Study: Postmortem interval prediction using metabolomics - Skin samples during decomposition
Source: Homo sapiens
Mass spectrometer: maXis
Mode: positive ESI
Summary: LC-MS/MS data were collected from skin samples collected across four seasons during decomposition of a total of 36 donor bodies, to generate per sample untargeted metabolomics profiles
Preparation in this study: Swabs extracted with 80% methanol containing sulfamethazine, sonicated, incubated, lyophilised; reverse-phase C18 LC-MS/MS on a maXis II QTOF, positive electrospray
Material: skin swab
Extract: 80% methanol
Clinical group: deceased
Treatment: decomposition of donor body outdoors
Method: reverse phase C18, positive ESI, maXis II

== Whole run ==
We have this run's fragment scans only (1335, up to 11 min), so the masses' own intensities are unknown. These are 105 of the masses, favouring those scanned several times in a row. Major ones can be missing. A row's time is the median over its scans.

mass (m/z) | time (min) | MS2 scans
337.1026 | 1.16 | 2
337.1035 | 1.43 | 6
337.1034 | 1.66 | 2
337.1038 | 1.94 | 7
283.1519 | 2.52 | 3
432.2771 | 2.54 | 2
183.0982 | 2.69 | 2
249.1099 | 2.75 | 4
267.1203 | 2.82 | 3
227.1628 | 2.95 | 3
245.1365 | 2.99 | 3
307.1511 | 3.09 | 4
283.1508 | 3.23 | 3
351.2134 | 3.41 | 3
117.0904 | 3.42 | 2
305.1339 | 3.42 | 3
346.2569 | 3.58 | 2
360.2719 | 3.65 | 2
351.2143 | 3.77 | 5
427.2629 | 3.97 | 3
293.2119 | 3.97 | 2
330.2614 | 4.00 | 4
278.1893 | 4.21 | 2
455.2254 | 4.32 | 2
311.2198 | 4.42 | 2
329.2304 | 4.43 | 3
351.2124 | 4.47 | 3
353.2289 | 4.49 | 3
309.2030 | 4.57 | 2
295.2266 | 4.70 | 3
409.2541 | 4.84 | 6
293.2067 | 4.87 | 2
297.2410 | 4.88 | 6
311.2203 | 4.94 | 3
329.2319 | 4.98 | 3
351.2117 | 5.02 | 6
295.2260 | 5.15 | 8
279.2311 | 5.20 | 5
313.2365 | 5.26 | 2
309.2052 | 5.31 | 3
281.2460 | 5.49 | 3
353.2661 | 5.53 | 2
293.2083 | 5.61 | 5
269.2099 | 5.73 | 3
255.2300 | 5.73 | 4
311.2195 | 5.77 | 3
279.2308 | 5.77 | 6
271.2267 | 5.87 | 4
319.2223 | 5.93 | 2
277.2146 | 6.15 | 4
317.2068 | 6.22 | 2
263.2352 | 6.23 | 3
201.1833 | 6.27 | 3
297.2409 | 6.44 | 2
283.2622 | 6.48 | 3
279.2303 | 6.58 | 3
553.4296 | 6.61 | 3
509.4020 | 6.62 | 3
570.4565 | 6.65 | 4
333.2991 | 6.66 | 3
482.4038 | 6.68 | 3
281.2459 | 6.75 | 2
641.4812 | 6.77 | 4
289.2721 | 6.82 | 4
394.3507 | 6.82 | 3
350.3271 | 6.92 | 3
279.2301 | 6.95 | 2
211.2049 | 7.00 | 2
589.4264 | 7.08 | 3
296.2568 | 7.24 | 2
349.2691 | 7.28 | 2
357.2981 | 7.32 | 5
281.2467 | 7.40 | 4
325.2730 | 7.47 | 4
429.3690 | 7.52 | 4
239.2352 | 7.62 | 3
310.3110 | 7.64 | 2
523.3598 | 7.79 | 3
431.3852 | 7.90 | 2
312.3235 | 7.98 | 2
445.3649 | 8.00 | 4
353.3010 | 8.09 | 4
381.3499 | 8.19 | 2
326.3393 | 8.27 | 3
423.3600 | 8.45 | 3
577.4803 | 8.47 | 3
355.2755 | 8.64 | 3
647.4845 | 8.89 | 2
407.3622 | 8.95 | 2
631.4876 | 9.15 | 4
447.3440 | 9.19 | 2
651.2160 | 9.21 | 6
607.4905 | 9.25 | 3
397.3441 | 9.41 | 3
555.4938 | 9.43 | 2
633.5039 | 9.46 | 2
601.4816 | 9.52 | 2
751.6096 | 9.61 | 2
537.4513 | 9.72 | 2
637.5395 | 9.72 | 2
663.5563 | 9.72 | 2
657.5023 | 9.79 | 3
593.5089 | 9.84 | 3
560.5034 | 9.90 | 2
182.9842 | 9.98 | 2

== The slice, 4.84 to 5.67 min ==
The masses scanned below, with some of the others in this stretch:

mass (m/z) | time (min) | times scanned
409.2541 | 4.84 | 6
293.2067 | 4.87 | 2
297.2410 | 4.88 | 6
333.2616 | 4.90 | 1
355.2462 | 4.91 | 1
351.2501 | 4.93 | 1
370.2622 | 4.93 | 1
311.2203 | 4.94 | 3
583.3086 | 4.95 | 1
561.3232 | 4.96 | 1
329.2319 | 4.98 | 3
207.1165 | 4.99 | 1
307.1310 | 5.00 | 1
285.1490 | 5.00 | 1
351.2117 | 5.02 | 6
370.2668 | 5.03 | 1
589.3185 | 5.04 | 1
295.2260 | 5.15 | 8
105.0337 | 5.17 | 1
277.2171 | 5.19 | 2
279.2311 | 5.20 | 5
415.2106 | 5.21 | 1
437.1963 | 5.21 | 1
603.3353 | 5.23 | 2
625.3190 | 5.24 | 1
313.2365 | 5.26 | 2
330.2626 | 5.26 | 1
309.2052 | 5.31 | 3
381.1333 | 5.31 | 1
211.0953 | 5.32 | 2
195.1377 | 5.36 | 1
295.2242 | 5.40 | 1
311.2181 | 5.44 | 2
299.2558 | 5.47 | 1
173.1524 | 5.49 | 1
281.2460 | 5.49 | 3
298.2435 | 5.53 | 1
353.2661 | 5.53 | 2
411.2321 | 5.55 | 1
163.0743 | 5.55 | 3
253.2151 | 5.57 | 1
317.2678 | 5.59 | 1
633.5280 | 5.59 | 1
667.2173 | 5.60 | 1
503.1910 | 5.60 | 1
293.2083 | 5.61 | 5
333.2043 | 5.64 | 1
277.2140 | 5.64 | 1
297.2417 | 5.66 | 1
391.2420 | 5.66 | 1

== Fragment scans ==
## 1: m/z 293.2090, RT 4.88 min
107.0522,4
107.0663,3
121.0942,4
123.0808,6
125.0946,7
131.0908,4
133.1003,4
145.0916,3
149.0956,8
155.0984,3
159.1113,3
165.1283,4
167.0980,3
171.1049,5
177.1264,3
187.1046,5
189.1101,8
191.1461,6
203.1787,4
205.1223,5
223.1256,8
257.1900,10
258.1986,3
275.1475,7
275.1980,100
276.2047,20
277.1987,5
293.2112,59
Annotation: Likely formula C18H28O3 ([M+H]+, ion C18H29O3+). Confidence 0.83.
Possible structures for C18H28O3 [M+H]+ (probability):
- FA 18:4+1O, CCC=CCC1C(=O)C=CC1CCCCCCCC(=O)O (11%)
- not listed (89%)
Annotated peaks:
- 293.2112: precursor
- 275.1980: C18H27O2+ (H2O lost)
- 257.1900: C18H25O+ (2 H2O lost)
- 205.1223: C13H17O2+ (C5H12O lost)
- 149.0956: C10H13O+
- 133.1003: C10H13+
- 125.0946: C8H13O+
- 123.0808: C8H11O+

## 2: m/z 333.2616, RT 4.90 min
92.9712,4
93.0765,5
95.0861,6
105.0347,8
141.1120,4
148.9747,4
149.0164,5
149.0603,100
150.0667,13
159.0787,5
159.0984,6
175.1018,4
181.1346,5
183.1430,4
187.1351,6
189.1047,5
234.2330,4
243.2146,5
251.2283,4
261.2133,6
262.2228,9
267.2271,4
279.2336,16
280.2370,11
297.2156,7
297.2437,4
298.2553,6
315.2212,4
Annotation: Best ion formula, uncertain: C18H37O5+. The call may need more than this one scan.

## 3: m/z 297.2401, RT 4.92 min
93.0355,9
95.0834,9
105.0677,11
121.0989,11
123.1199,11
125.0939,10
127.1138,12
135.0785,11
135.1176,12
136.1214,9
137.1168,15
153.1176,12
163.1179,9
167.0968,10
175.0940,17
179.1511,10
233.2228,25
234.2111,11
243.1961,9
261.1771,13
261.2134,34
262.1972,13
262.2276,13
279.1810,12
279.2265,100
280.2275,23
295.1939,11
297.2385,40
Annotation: The ion is C18H33O3+. A better scan would help confirm this. Some main peaks are unassigned, so the spectrum may be mixed.

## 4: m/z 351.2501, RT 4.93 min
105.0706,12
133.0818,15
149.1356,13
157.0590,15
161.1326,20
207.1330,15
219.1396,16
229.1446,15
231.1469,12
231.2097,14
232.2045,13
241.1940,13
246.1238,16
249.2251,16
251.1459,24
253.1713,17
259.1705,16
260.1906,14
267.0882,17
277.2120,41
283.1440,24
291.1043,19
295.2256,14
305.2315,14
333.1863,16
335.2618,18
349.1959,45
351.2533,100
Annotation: Best ion formula, uncertain: C21H35O4+. A better scan would help confirm this.

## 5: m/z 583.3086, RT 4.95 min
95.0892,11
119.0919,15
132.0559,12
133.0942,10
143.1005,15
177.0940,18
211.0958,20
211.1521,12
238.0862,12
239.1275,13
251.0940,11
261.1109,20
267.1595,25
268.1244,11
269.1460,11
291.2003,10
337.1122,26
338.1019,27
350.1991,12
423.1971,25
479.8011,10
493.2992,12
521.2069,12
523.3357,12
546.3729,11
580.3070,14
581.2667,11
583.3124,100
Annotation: The ion is C28H48NaO11+. This ion alone may not settle the call.

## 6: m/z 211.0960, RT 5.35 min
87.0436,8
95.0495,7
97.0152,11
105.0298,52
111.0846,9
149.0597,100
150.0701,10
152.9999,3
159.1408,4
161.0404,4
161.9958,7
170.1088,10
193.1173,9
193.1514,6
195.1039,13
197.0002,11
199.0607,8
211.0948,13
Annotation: Likely formula C11H14O4 ([M+H]+, ion C11H15O4+). Confidence 0.81.
Possible structures for C11H14O4 [M+H]+ (probability):
- 2-(2-Hydroxyethoxy)ethyl benzoate, O=C(OCCOCCO)c1ccccc1 (46%)
- 2-(methoxymethoxy)ethyl benzoate, COCOCCOC(=O)c1ccccc1 (19%)
- not listed (35%)
Annotated peaks:
- 211.0948: precursor
- 149.0597: C9H9O2+ (C2H6O2 lost)
- 95.0495: C6H7O+
- 87.0436: C4H7O2+

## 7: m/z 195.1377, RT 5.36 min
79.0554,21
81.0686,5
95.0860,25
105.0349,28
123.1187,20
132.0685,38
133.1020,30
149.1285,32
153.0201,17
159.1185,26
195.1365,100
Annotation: Likely formula C12H18O2 ([M+H]+, ion C12H19O2+). Confidence 0.81.
Possible structures for C12H18O2 [M+H]+ (probability):
- Cnidilide, CCCCC1OC(=O)C2C=CCCC12 (33%)
- 1,6-dimethyl-4-oxatricyclo[4.3.1.13,8]undecan-5-one, CC12CC3CC(C1)OC(=O)C(C)(C3)C2 (6%)
- 3-butyl-5,6,7,7a-tetrahydro-3H-2-benzofuran-1-one, CCCCC1OC(=O)C2CCCC=C12 (5%)
- not listed (56%)
Annotated peaks:
- 195.1365: precursor
- 159.1185: C12H15+ (2 H2O lost)
- 133.1020: C10H13+ (C2H6O2 lost)
- 105.0349: C7H5O+
- 95.0860: C7H11+
- 81.0686: C6H9+
- 79.0554: C6H7+

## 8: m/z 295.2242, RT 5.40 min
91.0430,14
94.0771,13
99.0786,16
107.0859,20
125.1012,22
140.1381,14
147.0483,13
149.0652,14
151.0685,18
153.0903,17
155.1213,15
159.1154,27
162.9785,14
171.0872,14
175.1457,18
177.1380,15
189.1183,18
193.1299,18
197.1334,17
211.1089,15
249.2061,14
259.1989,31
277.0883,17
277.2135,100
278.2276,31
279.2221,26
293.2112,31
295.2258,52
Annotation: The ion is C18H31O3+. A better scan would help confirm this.

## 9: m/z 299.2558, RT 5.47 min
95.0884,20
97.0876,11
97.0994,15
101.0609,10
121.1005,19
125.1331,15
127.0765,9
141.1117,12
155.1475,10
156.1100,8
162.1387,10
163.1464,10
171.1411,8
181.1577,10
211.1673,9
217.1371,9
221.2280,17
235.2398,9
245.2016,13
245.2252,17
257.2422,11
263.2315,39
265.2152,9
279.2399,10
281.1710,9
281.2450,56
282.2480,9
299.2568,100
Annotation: Best ion formula, uncertain: C18H35O3+.

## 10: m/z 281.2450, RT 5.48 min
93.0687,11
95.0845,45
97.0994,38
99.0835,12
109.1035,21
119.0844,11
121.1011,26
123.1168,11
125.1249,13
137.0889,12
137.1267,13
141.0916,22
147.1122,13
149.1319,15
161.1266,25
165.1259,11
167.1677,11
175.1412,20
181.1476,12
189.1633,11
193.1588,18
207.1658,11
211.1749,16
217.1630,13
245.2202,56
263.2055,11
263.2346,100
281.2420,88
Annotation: Mass differences fit H2O to 263.2346.

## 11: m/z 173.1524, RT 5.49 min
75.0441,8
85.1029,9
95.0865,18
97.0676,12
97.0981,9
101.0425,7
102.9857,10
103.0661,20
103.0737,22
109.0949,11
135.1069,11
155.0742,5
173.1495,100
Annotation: Low-mass fragments fit 75.0441 C3H7O2+.

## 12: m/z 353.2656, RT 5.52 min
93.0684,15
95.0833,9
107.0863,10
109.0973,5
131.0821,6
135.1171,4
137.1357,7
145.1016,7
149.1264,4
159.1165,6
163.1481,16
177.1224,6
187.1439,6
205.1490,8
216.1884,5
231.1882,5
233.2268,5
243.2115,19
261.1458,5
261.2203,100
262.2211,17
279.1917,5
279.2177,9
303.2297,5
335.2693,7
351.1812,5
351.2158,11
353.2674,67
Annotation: Likely formula C21H36O4 ([M+H]+, ion C21H37O4+). Confidence 0.80.
Annotated peaks:
- 353.2674: precursor
- 303.2297: C20H31O2+
- 261.2203: C18H29O+ (C3H8O3 lost)
- 243.2115: C18H27+
- 233.2268: C17H29+
- 163.1481: C12H19+
- 159.1165: C12H15+
- 145.1016: C11H13+
- 135.1171: C10H15+
- 107.0863: C8H11+
- 93.0684: C7H9+

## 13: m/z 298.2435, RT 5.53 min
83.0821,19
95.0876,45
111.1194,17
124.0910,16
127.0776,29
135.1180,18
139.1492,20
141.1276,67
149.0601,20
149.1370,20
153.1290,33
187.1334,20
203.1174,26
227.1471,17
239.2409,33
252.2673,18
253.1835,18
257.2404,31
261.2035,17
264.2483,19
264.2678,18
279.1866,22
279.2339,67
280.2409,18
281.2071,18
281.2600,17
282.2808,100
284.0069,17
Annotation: No annotation.

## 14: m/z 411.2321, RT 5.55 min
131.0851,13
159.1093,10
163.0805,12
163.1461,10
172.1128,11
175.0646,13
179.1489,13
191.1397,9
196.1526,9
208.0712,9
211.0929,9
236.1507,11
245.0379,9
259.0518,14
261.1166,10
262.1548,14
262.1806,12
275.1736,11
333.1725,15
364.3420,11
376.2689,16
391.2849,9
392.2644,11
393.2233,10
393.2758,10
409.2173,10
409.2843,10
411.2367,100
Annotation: Best ion formula, uncertain: C20H36NaO7+. This ion alone may not settle the call.

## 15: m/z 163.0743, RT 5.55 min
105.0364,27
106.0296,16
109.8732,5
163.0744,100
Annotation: Best ion formula, uncertain: C10H11O2+.

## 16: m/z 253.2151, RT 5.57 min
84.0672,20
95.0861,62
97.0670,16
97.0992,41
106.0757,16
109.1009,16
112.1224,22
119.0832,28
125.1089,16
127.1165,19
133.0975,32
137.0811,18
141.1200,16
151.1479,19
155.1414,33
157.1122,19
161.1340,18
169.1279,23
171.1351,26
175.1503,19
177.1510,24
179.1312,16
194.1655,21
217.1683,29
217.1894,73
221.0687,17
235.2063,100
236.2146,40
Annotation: The ion is C16H29O2+. Some main peaks are unassigned, so the spectrum may be mixed.

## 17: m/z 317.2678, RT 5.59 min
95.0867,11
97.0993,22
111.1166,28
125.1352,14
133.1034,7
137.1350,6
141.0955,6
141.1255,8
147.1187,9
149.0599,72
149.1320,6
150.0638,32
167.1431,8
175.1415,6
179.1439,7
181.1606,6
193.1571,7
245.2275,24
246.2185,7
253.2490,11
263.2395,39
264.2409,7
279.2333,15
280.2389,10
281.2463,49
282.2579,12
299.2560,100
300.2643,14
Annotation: Likely formula C18H36O4 ([M+H]+, ion C18H37O4+). Confidence 0.90.
Possible structures for C18H36O4 [M+H]+ (probability):
- 9,10-Dihydroxystearic acid, CCCCCCCCC(O)C(O)CCCCCCCC(=O)O (15%)
- 4,14-dihydroxy-octadecanoic acid, CCCCC(O)CCCCCCCCCC(O)CCC(=O)O (3%)
- not listed (82%)
Annotated peaks:
- 299.2560: C18H35O3+ (H2O lost)
- 281.2463: C18H33O2+ (2 H2O lost)
- 263.2395: C18H31O+ (3 H2O lost)
- 245.2275: C18H29+
- 167.1431: C11H19O+
- 149.1320: C11H17+
- 147.1187: C11H15+
- 111.1166: C8H15+
- 95.0867: C7H11+

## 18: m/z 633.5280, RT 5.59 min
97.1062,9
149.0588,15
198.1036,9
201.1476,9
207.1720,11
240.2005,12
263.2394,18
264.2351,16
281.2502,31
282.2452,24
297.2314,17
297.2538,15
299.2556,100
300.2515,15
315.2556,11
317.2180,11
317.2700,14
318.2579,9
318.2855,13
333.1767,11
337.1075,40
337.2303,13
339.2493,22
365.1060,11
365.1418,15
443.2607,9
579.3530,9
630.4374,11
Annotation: Elutes with scan 17, and together they fit one molecule, C18H36O4, as [M+H]+ there and [2M+H]+ here. So this ion is probably C36H73O8+.

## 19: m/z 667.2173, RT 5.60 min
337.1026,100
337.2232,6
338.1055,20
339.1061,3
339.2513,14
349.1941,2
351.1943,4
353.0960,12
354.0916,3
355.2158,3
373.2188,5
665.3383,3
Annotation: Candidate ion formulas, none certain: C35H41O9P2+ 0.18.

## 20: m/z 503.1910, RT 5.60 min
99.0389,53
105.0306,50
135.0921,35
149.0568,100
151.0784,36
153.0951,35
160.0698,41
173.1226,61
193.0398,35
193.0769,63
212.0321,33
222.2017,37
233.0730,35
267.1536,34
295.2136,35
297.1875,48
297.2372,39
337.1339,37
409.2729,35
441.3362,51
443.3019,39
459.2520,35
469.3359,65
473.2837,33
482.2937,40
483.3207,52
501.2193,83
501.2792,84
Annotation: Best ion formula, uncertain: C26H31O10+. A better scan would help confirm this. Some main peaks are unassigned, so the spectrum may be mixed.

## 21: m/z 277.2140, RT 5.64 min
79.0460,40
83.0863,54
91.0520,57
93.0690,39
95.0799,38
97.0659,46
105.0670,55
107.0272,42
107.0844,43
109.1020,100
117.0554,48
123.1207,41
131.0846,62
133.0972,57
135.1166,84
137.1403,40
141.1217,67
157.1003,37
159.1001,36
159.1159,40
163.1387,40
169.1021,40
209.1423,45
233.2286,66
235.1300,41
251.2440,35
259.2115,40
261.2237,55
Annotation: Low-mass fragments fit 109.1020 C8H13+, 83.0863 C6H11+.

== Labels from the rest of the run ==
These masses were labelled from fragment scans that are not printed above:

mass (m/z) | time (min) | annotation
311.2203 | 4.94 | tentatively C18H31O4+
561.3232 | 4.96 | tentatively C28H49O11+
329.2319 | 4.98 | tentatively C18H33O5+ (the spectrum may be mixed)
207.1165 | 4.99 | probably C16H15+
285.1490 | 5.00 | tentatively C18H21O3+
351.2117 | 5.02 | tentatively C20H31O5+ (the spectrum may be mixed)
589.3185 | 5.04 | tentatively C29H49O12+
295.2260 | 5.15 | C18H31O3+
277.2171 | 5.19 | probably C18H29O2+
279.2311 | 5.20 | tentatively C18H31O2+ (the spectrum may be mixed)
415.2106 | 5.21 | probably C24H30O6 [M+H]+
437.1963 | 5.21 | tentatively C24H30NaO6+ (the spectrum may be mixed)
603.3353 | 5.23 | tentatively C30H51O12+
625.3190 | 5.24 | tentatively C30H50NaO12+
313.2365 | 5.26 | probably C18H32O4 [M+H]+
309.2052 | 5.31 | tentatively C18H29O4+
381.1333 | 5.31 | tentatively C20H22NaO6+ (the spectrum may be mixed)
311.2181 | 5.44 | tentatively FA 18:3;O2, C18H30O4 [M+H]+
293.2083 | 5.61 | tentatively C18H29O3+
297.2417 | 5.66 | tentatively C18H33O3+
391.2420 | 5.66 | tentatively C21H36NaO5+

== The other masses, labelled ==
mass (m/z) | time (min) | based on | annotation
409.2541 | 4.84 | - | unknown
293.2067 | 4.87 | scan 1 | probably C18H28O3 [M+H]+
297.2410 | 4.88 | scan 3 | probably C18H33O3+ (the spectrum may be mixed)
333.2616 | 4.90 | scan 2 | tentatively C18H37O5+
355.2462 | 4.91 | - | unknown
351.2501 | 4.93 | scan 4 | tentatively C21H35O4+
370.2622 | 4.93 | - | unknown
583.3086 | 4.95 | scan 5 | probably C28H48NaO11+
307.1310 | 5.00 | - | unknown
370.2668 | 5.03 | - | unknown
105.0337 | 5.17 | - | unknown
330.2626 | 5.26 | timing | probably [M+NH4]+ of the molecule that gives 313.2365 (C18H32O4)
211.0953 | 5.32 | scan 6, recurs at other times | probably C11H14O4 [M+H]+ (perhaps background, or a peak's tail)
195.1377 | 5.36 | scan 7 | probably C12H18O2 [M+H]+
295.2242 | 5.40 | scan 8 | probably C18H31O3+
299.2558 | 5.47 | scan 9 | tentatively C18H35O3+
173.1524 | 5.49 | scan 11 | unknown
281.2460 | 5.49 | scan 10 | unknown
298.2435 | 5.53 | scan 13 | unknown
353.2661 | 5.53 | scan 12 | probably C21H36O4 [M+H]+
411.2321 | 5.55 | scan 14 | tentatively C20H36NaO7+
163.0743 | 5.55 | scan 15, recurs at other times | tentatively C10H11O2+ (perhaps background, or a peak's tail)
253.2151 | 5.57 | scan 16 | probably C16H29O2+ (the spectrum may be mixed)
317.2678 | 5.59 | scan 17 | probably C18H36O4 [M+H]+
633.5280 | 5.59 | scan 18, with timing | probably [2M+H]+ of the molecule that gives 317.2678 (C18H36O4)
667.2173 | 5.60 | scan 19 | unknown
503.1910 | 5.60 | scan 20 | tentatively C26H31O10+ (the spectrum may be mixed)
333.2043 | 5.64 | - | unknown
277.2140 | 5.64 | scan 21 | unknown

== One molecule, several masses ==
- At 5.26 min, 2 masses probably come from one molecule, C18H32O4: 313.2365 [M+H]+ and 330.2626 [M+NH4]+.
- At 5.59 min, 2 masses probably come from one molecule, C18H36O4: 317.2678 [M+H]+ and 633.5280 [2M+H]+.